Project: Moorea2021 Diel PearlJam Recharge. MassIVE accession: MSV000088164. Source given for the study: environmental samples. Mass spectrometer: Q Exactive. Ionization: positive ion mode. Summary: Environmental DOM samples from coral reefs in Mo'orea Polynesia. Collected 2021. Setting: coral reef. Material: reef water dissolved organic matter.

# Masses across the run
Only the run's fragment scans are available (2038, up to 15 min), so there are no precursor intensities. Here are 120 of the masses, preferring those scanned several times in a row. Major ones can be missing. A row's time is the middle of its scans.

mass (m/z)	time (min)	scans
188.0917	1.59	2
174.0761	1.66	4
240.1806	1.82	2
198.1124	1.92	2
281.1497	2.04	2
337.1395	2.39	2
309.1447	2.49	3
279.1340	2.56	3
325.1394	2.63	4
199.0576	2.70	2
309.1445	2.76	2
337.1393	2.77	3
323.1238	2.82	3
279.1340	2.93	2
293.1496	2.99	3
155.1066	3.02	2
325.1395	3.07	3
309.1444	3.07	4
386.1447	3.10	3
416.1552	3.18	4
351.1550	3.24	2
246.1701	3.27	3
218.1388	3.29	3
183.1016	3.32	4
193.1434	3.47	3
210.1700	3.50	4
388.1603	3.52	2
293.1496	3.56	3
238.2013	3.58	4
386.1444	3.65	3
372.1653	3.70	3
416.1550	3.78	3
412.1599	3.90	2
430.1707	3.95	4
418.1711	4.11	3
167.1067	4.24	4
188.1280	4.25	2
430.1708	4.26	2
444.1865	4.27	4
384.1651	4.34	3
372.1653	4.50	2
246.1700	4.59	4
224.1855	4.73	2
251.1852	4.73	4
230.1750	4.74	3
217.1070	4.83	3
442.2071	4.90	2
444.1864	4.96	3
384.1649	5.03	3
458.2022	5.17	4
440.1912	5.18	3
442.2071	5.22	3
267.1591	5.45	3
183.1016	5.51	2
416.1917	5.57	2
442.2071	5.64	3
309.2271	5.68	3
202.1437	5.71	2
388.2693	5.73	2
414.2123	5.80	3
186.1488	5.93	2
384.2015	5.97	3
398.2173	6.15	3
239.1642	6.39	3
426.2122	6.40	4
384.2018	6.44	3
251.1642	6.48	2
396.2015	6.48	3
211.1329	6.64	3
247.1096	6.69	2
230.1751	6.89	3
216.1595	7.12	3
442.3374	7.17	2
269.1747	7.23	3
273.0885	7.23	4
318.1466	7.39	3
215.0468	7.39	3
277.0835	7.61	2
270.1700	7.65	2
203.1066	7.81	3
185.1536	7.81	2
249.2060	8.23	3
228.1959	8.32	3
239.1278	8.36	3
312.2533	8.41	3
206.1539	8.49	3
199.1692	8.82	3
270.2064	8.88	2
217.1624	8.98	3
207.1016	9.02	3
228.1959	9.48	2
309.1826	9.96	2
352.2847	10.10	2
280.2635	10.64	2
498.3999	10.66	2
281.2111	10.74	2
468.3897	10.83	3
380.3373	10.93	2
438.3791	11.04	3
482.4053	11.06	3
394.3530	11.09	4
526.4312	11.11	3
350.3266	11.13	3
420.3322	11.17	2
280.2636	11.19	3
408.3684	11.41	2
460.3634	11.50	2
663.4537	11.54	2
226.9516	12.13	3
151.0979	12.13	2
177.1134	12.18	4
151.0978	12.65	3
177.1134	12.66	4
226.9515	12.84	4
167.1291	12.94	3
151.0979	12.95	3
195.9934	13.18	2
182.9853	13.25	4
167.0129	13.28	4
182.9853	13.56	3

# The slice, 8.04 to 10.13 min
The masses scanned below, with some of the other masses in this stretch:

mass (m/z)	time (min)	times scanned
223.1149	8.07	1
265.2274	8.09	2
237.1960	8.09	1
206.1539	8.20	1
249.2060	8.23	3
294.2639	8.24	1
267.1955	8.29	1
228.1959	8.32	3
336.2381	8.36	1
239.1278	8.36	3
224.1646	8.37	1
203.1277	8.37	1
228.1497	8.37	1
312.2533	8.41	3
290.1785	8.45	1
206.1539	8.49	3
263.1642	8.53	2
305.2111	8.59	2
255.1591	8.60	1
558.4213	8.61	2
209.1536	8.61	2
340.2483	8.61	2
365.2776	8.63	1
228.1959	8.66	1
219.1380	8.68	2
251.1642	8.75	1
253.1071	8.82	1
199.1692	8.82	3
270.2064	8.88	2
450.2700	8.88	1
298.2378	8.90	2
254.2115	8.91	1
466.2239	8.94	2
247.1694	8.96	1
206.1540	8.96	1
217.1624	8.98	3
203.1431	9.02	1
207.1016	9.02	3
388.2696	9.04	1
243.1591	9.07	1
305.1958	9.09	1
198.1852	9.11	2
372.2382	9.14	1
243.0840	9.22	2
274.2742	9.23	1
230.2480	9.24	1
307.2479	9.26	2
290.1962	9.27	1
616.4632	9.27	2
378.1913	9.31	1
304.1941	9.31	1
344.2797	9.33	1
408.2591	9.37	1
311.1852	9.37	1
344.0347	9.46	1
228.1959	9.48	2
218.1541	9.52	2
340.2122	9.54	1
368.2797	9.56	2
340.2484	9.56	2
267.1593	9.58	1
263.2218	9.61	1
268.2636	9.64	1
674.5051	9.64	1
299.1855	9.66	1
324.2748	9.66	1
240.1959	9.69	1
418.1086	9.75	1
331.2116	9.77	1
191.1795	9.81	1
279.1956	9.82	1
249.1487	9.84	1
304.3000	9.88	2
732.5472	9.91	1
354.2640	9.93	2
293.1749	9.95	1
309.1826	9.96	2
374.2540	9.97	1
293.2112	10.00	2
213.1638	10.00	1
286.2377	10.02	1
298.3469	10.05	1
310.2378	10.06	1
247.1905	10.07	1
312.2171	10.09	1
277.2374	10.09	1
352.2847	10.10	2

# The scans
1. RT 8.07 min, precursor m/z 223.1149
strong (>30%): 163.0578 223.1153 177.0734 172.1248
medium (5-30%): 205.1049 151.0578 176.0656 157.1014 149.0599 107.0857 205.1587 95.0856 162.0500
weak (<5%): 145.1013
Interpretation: Ion C13H19OS+, likely [M+H]+ of C13H18OS; structure open.
Peak assignments: 95.0856: C7H11+ | 107.0857: C8H11+ | 145.1013: C11H13+ (C2H6OS lost) | 151.0578: C9H11S+ (C4H8O lost) | 157.1014: C12H13+ | 163.0578: C10H11S+ (C3H8O lost) | 172.1248: C13H16+• | 176.0656: C11H12S+• | 177.0734: C11H13S+ (C2H6O lost) | 205.1049: C13H17S+ (H2O lost) | 223.1153: C13H19OS+ precursor

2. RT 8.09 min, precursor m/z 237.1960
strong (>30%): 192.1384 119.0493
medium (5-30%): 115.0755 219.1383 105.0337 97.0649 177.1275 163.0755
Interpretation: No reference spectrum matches. Formula candidates: C14H25N2O+, score 0.38. Neutral losses: C2H7N to 192.1384. Small ions: 97.0649 C6H9O+.

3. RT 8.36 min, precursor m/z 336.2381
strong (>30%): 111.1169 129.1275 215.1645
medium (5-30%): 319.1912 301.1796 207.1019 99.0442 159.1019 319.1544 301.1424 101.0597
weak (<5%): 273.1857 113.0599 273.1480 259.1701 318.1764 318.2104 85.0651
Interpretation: Ion C16H34NO6+, likely [M+NH4]+ of C16H30O6; structure open.
Peak assignments: 85.0651: C5H9O+ | 99.0442: C5H7O2+ | 101.0597: C5H9O2+ | 111.1169: C8H15+ | 113.0599: C6H9O2+ | 129.1275: C8H17O+ | 159.1019: C8H15O3+ | 215.1645: C12H23O3+

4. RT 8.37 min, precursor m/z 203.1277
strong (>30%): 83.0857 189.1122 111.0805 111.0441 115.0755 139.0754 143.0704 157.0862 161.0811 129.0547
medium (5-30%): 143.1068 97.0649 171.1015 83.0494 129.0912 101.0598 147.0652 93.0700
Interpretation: Ion C10H19O4+, likely [M+H]+ of C10H18O4; structure open.
Peak assignments: 83.0494: C5H7O+ | 83.0857: C6H11+ | 93.0700: C7H9+ | 97.0649: C6H9O+ | 101.0598: C5H9O2+ | 111.0441: C6H7O2+ | 111.0805: C7H11O+ (C3H8O3 lost) | 115.0755: C6H11O2+ (C4H8O2 lost) | 129.0547: C6H9O3+ (C4H10O lost) | 129.0912: C7H13O2+ (C3H6O2 lost) | 139.0754: C8H11O2+ | 143.0704: C7H11O3+ (C3H8O lost) | 143.1068: C8H15O2+ (C2H4O2 lost) | 147.0652: C6H11O4+ (C4H8 lost) | 157.0862: C8H13O3+ (C2H6O lost) | 161.0811: C7H13O4+ (C3H6 lost) | 171.1015: C9H15O3+ (CH4O lost) | 189.1122: C9H17O4+ (CH2 lost)

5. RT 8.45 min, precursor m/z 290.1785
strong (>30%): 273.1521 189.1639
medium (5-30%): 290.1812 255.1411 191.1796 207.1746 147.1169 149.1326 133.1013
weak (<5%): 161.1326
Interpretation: Ion C14H28NO3S+, likely [M+NH4]+ of C14H24O3S; structure open.
Peak assignments: 133.1013: C10H13+ | 147.1169: C11H15+ | 149.1326: C11H17+ | 161.1326: C12H17+ | 189.1639: C14H21+ | 191.1796: C14H23+ | 207.1746: C14H23O+ | 255.1411: C14H23O2S+ (H2O + NH3 lost) | 273.1521: C14H25O3S+ (NH3 lost) | 290.1812: C14H28NO3S+ precursor

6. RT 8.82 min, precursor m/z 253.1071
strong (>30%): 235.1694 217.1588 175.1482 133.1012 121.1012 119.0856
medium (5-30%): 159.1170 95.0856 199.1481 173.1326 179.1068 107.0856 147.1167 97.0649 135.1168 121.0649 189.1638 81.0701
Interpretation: Ion C13H17O5+, likely [M+H]+ of C13H16O5; structure open.
Peak assignments: 81.0701: C6H9+ | 95.0856: C7H11+ | 97.0649: C6H9O+ | 107.0856: C8H11+ | 119.0856: C9H11+ | 121.0649: C8H9O+ | 121.1012: C9H13+ | 133.1012: C10H13+ | 135.1168: C10H15+ | 147.1167: C11H15+ | 179.1068: C11H15O2+ (C2H2O3 lost)

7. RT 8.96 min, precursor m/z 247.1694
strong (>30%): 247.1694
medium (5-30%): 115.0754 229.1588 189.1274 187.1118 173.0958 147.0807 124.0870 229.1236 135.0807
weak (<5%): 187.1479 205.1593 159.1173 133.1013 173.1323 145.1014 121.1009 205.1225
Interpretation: Ion formula C16H23O2+; adduct and structure open.
Peak assignments: 115.0754: C6H11O2+ | 121.1009: C9H13+ | 133.1013: C10H13+ | 135.0807: C9H11O+ | 145.1014: C11H13+ | 147.0807: C10H11O+ | 159.1173: C12H15+ (C4H8O2 lost) | 173.0958: C12H13O+ (C4H10O lost) | 173.1323: C13H17+ (C3H6O2 lost) | 187.1118: C13H15O+ (C3H8O lost) | 187.1479: C14H19+ (C2H4O2 lost) | 189.1274: C13H17O+ (C3H6O lost) | 205.1225: C13H17O2+ (C3H6 lost) | 205.1593: C14H21O+ (C2H2O lost) | 229.1588: C16H21O+ (H2O lost) | 247.1694: C16H23O2+ precursor

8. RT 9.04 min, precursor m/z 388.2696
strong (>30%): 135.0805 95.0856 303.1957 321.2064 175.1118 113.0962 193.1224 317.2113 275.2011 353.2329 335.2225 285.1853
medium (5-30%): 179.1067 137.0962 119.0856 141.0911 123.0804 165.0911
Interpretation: Ion C20H38NO6+, likely [M+NH4]+ of C20H34O6; structure open.
Peak assignments: 95.0856: C7H11+ | 113.0962: C7H13O+ | 119.0856: C9H11+ | 123.0804: C8H11O+ | 135.0805: C9H11O+ | 137.0962: C9H13O+ | 141.0911: C8H13O2+ | 165.0911: C10H13O2+ | 175.1118: C12H15O+ | 179.1067: C11H15O2+ | 193.1224: C12H17O2+ | 275.2011: C18H27O2+ | 285.1853: C19H25O2+ | 303.1957: C19H27O3+ | 317.2113: C20H29O3+ | 321.2064: C19H29O4+ | 335.2225: C20H31O4+ (2 H2O + NH3 lost) | 353.2329: C20H33O5+ (H2O + NH3 lost)

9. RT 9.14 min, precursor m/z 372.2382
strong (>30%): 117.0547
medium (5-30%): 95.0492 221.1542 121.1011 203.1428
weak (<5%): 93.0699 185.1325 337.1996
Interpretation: Ion formula C19H34NO6+; adduct and structure open.
Peak assignments: 93.0699: C7H9+ | 95.0492: C6H7O+ | 117.0547: C5H9O3+ | 121.1011: C9H13+ | 185.1325: C14H17+ | 203.1428: C14H19O+ | 221.1542: C14H21O2+

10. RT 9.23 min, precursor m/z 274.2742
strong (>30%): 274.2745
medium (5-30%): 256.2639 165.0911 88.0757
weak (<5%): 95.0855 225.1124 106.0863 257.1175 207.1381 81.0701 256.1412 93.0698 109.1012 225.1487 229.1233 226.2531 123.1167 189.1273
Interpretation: Ion formula C16H36NO2+; adduct and structure open.
Peak assignments: 81.0701: C6H9+ | 88.0757: C4H10NO+ | 93.0698: C7H9+ | 95.0855: C7H11+ | 106.0863: C4H12NO2+ | 109.1012: C8H13+ | 123.1167: C9H15+ | 226.2531: C15H32N+ (CH4O2 lost) | 256.2639: C16H34NO+ (H2O lost) | 274.2745: C16H36NO2+ precursor

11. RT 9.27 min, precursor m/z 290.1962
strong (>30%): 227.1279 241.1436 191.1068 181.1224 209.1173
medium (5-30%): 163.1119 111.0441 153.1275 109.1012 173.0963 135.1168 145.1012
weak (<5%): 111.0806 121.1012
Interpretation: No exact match. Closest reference: 4-Oxododecanedioic acid, O=C(O)CCCCCCCC(=O)CCC(=O)O ([M+NH4]+ 262.1649), shifted by +28.0313 (+C2H4). So [M+NH4]+ of C14H24O5. The formula is firmer than the structure.
Peak assignments: 109.1012: C8H13+ | 111.0441: C6H7O2+ | 111.0806: C7H11O+ | 121.1012: C9H13+ | 135.1168: C10H15+ | 145.1012: C11H13+ | 153.1275: C10H17O+ | 163.1119: C11H15O+ | 173.0963: C12H13O+ | 181.1224: C11H17O2+ | 191.1068: C12H15O2+ | 209.1173: C12H17O3+ | 227.1279: C12H19O4+

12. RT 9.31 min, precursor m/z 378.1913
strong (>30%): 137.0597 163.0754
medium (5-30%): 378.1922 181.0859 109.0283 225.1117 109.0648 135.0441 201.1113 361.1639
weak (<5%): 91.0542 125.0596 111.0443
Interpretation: Ion formula C20H28NO6+; adduct and structure open.
Peak assignments: 91.0542: C7H7+ | 109.0283: C6H5O2+ | 109.0648: C7H9O+ | 111.0443: C6H7O2+ | 125.0596: C7H9O2+ | 135.0441: C8H7O2+ | 137.0597: C8H9O2+ | 163.0754: C10H11O2+ | 181.0859: C10H13O3+ | 225.1117: C12H17O4+ | 361.1639: C20H25O6+ (NH3 lost) | 378.1922: C20H28NO6+ precursor

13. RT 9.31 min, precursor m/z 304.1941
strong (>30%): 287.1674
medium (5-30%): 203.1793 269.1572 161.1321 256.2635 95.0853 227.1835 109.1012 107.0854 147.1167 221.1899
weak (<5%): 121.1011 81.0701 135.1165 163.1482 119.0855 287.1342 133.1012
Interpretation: Ion C15H30NO3S+, likely [M+NH4]+ of C15H26O3S; structure open.
Peak assignments: 81.0701: C6H9+ | 95.0853: C7H11+ | 107.0854: C8H11+ | 109.1012: C8H13+ | 119.0855: C9H11+ | 121.1011: C9H13+ | 133.1012: C10H13+ | 135.1165: C10H15+ | 147.1167: C11H15+ | 161.1321: C12H17+ | 163.1482: C12H19+ | 203.1793: C15H23+ | 221.1899: C15H25O+ | 227.1835: C14H27S+ (CH3NO3 lost) | 269.1572: C15H25O2S+ (H2O + NH3 lost) | 287.1674: C15H27O3S+ (NH3 lost)

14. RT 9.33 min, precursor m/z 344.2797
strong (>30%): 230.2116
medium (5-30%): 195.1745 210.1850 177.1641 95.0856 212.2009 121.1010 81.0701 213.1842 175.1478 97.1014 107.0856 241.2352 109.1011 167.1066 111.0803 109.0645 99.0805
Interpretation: Ion formula C19H38NO4+; adduct and structure open.
Peak assignments: 81.0701: C6H9+ | 95.0856: C7H11+ | 97.1014: C7H13+ | 99.0805: C6H11O+ | 107.0856: C8H11+ | 109.0645: C7H9O+ | 109.1011: C8H13+ | 111.0803: C7H11O+ | 121.1010: C9H13+ | 167.1066: C10H15O2+ | 175.1478: C13H19+ | 177.1641: C13H21+ | 195.1745: C13H23O+ | 210.1850: C13H24NO+ | 212.2009: C13H26NO+ | 213.1842: C13H25O2+ | 230.2116: C13H28NO2+

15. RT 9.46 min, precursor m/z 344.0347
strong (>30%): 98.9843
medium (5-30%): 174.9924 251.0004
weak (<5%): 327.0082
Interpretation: Ion C9H22Cl3NO4P+, likely [M+NH4]+ of C9H18Cl3O4P; structure open.
Peak assignments: 327.0082: C9H19Cl3O4P+ (NH3 lost)

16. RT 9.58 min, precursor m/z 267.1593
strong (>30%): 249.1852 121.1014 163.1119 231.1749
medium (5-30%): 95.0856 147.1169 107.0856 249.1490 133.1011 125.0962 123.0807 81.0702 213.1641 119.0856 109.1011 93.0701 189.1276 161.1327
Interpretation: Ion formula C15H23O4+; adduct and structure open.
Peak assignments: 81.0702: C6H9+ | 93.0701: C7H9+ | 95.0856: C7H11+ | 107.0856: C8H11+ | 109.1011: C8H13+ | 119.0856: C9H11+ | 121.1014: C9H13+ | 123.0807: C8H11O+ | 125.0962: C8H13O+ | 133.1011: C10H13+ | 147.1169: C11H15+ | 161.1327: C12H17+ | 163.1119: C11H15O+ | 189.1276: C13H17O+ (C2H6O3 lost) | 249.1490: C15H21O3+ (H2O lost)

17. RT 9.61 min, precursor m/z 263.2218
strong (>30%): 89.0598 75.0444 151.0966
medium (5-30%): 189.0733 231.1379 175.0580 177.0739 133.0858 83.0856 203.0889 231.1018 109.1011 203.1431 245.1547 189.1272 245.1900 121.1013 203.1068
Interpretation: Ion C14H31O4+, likely [M+H]+ of C14H30O4; structure open.
Peak assignments: 75.0444: C3H7O2+ | 83.0856: C6H11+ | 109.1011: C8H13+ | 121.1013: C9H13+ | 151.0966: C6H15O4+
Ranked candidates for C14H30O4 [M+H]+: 0.20 2-[2-(2-octoxyethoxy)ethoxy]ethanol, CCCCCCCCOCCOCCOCCO | 0.80 other

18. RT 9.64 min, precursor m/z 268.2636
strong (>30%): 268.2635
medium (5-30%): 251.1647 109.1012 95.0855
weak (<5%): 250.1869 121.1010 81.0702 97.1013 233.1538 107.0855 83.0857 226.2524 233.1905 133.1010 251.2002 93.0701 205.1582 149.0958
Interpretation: Ion formula C17H34NO+; adduct and structure open.
Peak assignments: 81.0702: C6H9+ | 83.0857: C6H11+ | 93.0701: C7H9+ | 95.0855: C7H11+ | 97.1013: C7H13+ | 107.0855: C8H11+ | 109.1012: C8H13+ | 121.1010: C9H13+ | 133.1010: C10H13+ | 226.2524: C15H32N+ (C2H2O lost) | 268.2635: C17H34NO+ precursor

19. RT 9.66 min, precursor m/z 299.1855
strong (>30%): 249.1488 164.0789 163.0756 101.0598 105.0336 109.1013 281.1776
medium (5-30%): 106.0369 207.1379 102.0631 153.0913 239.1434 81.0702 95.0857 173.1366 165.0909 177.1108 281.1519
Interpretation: Best ion formula, uncertain: C16H27O5+.
Peak assignments: 81.0702: C6H9+ | 95.0857: C7H11+ | 101.0598: C5H9O2+ | 105.0336: C7H5O+ | 109.1013: C8H13+ | 153.0913: C9H13O2+ | 163.0756: C10H11O2+ | 165.0909: C10H13O2+ | 207.1379: C13H19O2+ (C3H8O3 lost) | 249.1488: C15H21O3+

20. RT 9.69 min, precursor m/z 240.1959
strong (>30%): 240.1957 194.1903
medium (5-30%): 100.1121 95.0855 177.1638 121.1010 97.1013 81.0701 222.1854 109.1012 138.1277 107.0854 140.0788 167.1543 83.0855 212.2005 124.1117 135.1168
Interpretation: Ion formula C14H26NO2+; adduct and structure open.
Peak assignments: 81.0701: C6H9+ | 83.0855: C6H11+ | 95.0855: C7H11+ | 97.1013: C7H13+ | 100.1121: C6H14N+ | 107.0854: C8H11+ | 109.1012: C8H13+ | 121.1010: C9H13+ | 124.1117: C8H14N+ | 135.1168: C10H15+ | 138.1277: C9H16N+ | 177.1638: C13H21+ (CH5NO2 lost) | 194.1903: C13H24N+ (CH2O2 lost) | 212.2005: C13H26NO+ (CO lost) | 222.1854: C14H24NO+ (H2O lost) | 240.1957: C14H26NO2+ precursor

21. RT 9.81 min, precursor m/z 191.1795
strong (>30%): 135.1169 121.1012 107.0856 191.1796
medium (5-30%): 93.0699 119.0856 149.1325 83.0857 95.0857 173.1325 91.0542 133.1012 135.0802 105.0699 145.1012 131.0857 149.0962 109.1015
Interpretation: Ion formula C14H23+; adduct and structure open.
Peak assignments: 83.0857: C6H11+ | 91.0542: C7H7+ | 93.0699: C7H9+ (C7H14 lost) | 95.0857: C7H11+ (C7H12 lost) | 105.0699: C8H9+ (C6H14 lost) | 107.0856: C8H11+ (C6H12 lost) | 109.1015: C8H13+ (C6H10 lost) | 119.0856: C9H11+ (C5H12 lost) | 121.1012: C9H13+ (C5H10 lost) | 133.1012: C10H13+ (C4H10 lost) | 135.1169: C10H15+ (C4H8 lost) | 149.1325: C11H17+ (C3H6 lost) | 191.1796: C14H23+ precursor

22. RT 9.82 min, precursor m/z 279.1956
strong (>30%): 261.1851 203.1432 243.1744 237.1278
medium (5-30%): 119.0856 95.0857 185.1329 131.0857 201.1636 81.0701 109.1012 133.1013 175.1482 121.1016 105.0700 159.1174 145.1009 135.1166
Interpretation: Level 3: related to the [M+H-H2O]+ ion of 5-hydroxyculmorin, CC1(C)C(O)CCC2(C)C3C(O)CC2(C)C(O)C31, with +C2H2O (+42.0106 Da). Ion formula C17H27O3+. The link is tentative.
Peak assignments: 81.0701: C6H9+ | 95.0857: C7H11+ | 105.0700: C8H9+ | 109.1012: C8H13+ | 119.0856: C9H11+ | 121.1016: C9H13+ | 131.0857: C10H11+ | 133.1013: C10H13+ | 135.1166: C10H15+ | 145.1009: C11H13+ | 159.1174: C12H15+ | 175.1482: C13H19+ | 201.1636: C15H21+ (C2H6O3 lost) | 203.1432: C14H19O+ (C3H8O2 lost) | 243.1744: C17H23O+ (2 H2O lost) | 261.1851: C17H25O2+ (H2O lost)

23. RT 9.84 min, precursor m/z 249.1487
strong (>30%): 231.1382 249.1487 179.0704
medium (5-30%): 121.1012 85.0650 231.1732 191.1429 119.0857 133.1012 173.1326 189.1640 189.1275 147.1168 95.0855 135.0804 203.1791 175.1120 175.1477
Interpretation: Ion formula C15H21O3+; adduct and structure open.
Peak assignments: 85.0650: C5H9O+ | 95.0855: C7H11+ | 119.0857: C9H11+ | 121.1012: C9H13+ | 133.1012: C10H13+ | 135.0804: C9H11O+ | 147.1168: C11H15+ | 173.1326: C13H17+ (C2H4O3 lost) | 175.1120: C12H15O+ (C3H6O2 lost) | 175.1477: C13H19+ (C2H2O3 lost) | 179.0704: C10H11O3+ (C5H10 lost) | 189.1275: C13H17O+ (C2H4O2 lost) | 191.1429: C13H19O+ (C2H2O2 lost) | 231.1382: C15H19O2+ (H2O lost) | 249.1487: C15H21O3+ precursor

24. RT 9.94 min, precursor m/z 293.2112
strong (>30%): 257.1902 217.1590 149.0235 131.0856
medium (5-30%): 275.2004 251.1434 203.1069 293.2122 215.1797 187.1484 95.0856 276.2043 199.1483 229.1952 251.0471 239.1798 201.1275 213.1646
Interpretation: Ion formula C18H29O3+; adduct and structure open.
Peak assignments: 95.0856: C7H11+ | 131.0856: C10H11+ | 187.1484: C14H19+ | 199.1483: C15H19+ | 213.1646: C16H21+ | 215.1797: C16H23+ (C2H6O3 lost) | 217.1590: C15H21O+ (C3H8O2 lost) | 229.1952: C17H25+ (CH2O2 + H2O lost) | 239.1798: C18H23+ (3 H2O lost) | 257.1902: C18H25O+ (2 H2O lost) | 275.2004: C18H27O2+ (H2O lost) | 293.2122: C18H29O3+ precursor

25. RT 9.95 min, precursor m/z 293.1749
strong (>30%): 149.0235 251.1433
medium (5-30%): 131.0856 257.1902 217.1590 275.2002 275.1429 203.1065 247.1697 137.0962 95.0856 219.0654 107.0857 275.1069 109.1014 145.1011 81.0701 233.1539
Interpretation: Ion C17H25O4+, likely [M+H]+ of C17H24O4; structure open.
Peak assignments: 81.0701: C6H9+ | 95.0856: C7H11+ | 107.0857: C8H11+ | 109.1014: C8H13+ | 131.0856: C10H11+ | 137.0962: C9H13O+ | 145.1011: C11H13+ | 149.0235: C8H5O3+ | 203.1065: C13H15O2+ (C4H10O2 lost) | 217.1590: C15H21O+ (C2H4O3 lost) | 233.1539: C15H21O2+ (C2H4O2 lost) | 247.1697: C16H23O2+ (CH2O2 lost)

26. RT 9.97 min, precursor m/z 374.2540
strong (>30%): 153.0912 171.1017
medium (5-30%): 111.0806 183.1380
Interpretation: Ion C19H36NO6+, likely [M+NH4]+ of C19H32O6; structure open.
Peak assignments: 111.0806: C7H11O+ | 153.0912: C9H13O2+ | 171.1017: C9H15O3+ | 183.1380: C11H19O2+

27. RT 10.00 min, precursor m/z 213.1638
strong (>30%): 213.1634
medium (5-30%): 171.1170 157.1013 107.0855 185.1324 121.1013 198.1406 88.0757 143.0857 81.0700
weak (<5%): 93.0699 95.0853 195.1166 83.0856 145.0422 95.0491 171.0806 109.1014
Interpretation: Ion formula C16H21+; adduct and structure open.
Peak assignments: 81.0700: C6H9+ | 83.0856: C6H11+ | 93.0699: C7H9+ | 95.0853: C7H11+ | 107.0855: C8H11+ | 109.1014: C8H13+ | 121.1013: C9H13+ (C7H8 lost) | 143.0857: C11H11+ (C5H10 lost) | 157.1013: C12H13+ (C4H8 lost) | 171.1170: C13H15+ (C3H6 lost) | 185.1324: C14H17+ (C2H4 lost) | 198.1406: C15H18+• | 213.1634: C16H21+ precursor

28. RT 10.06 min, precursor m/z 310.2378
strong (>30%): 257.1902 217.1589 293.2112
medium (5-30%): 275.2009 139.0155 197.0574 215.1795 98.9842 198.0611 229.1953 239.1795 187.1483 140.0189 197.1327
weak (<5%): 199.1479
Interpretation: Ion formula C18H32NO3+; adduct and structure open.
Peak assignments: 197.1327: C15H17+ | 199.1479: C15H19+ | 215.1795: C16H23+ | 217.1589: C15H21O+ | 229.1953: C17H25+ | 239.1795: C18H23+ | 257.1902: C18H25O+ (2 H2O + NH3 lost) | 275.2009: C18H27O2+ (H2O + NH3 lost) | 293.2112: C18H29O3+ (NH3 lost)

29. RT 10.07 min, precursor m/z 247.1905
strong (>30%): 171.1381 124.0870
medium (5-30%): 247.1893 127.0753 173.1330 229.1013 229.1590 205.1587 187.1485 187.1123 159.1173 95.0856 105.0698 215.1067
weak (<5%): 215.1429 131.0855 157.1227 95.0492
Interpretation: Ion C13H27O4+, likely [M+H]+ of C13H26O4; structure open.
Peak assignments: 95.0492: C6H7O+ | 95.0856: C7H11+ | 105.0698: C8H9+ | 127.0753: C7H11O2+ | 131.0855: C10H11+ | 157.1227: C9H17O2+ (C4H10O2 lost) | 159.1173: C12H15+ | 171.1381: C10H19O2+ (C3H8O2 lost) | 247.1893: C13H27O4+ precursor

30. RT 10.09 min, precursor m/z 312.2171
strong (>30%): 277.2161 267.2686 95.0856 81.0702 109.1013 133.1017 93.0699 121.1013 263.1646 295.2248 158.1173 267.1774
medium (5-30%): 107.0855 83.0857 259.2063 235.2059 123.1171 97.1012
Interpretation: Best ion formula, uncertain: C17H30NO4+.
Peak assignments: 81.0702: C6H9+ | 83.0857: C6H11+ | 93.0699: C7H9+ | 95.0856: C7H11+ | 97.1012: C7H13+ | 107.0855: C8H11+ | 109.1013: C8H13+ | 121.1013: C9H13+ | 123.1171: C9H15+ | 133.1017: C10H13+ | 158.1173: C8H16NO2+ | 235.2059: C16H27O+ (CH3NO3 lost) | 263.1646: C16H23O3+

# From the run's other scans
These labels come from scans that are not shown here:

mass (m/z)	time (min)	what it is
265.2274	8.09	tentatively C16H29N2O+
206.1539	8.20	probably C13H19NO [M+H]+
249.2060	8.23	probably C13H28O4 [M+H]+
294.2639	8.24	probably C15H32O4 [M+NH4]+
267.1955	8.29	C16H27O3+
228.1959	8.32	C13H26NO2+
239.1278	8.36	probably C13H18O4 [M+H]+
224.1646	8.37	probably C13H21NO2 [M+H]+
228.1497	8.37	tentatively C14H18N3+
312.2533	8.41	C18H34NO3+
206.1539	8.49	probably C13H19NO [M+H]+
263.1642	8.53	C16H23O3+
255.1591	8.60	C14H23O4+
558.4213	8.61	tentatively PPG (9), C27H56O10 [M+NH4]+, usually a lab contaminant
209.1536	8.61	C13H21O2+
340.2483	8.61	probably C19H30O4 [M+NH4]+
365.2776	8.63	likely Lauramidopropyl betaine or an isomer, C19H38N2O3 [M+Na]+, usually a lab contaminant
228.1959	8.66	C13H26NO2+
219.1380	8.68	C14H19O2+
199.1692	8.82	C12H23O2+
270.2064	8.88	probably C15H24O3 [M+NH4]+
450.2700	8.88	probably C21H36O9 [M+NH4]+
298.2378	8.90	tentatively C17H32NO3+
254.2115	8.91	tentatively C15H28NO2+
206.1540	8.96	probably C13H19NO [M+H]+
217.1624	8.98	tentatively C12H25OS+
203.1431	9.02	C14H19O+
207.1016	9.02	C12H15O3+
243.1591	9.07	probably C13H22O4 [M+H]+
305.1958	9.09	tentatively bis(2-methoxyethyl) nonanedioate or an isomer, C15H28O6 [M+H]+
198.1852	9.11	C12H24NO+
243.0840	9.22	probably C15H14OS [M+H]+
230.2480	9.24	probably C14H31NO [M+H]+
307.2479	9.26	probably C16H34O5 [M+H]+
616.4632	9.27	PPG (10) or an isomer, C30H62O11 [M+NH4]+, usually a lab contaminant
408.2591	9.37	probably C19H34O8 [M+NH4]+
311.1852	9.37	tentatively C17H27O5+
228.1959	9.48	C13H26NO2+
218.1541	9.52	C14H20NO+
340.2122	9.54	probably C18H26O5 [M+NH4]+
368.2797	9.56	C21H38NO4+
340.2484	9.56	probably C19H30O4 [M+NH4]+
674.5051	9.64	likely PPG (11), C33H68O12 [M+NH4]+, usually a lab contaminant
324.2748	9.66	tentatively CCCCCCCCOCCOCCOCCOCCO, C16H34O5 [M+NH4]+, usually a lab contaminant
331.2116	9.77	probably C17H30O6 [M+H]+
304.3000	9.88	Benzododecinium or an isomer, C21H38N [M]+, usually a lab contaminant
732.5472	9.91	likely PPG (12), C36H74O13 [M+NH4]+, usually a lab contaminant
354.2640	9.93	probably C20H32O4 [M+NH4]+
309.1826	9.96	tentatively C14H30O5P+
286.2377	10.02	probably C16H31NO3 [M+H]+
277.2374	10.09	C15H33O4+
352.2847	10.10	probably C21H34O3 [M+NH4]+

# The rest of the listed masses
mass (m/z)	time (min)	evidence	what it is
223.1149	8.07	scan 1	probably C13H18OS [M+H]+
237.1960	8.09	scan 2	no label
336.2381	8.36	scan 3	probably C16H30O6 [M+NH4]+
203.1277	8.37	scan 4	probably C10H18O4 [M+H]+
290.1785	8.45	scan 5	probably C14H24O3S [M+NH4]+
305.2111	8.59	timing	probably [M+H-H2O]+ of the molecule that gives 340.2483 (C19H30O4)
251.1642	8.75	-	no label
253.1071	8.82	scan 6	probably C13H16O5 [M+H]+
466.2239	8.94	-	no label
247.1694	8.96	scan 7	C16H23O2+
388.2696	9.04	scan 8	probably C20H34O6 [M+NH4]+
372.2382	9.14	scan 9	C19H34NO6+
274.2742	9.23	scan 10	C16H36NO2+
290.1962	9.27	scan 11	probably C14H24O5 [M+NH4]+
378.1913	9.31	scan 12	C20H28NO6+
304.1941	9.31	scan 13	probably C15H26O3S [M+NH4]+
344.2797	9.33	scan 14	C19H38NO4+
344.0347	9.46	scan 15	probably C9H18Cl3O4P [M+NH4]+
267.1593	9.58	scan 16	C15H23O4+
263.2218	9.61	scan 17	probably C14H30O4 [M+H]+
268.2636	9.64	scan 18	C17H34NO+
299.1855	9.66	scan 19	tentatively C16H27O5+
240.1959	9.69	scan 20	C14H26NO2+
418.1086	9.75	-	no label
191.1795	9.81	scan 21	C14H23+
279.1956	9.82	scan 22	C17H27O3+
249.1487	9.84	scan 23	C15H21O3+
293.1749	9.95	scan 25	probably C17H24O4 [M+H]+
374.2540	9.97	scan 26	probably C19H32O6 [M+NH4]+
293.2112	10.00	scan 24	C18H29O3+
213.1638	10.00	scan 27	C16H21+
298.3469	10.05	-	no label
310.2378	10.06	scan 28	C18H32NO3+
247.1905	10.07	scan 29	probably C13H26O4 [M+H]+
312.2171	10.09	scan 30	tentatively C17H30NO4+

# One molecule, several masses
- At 8.61 min, 2 masses probably come from one molecule, C19H30O4: 340.2483 [M+NH4]+ and 305.2111 [M+H-H2O]+.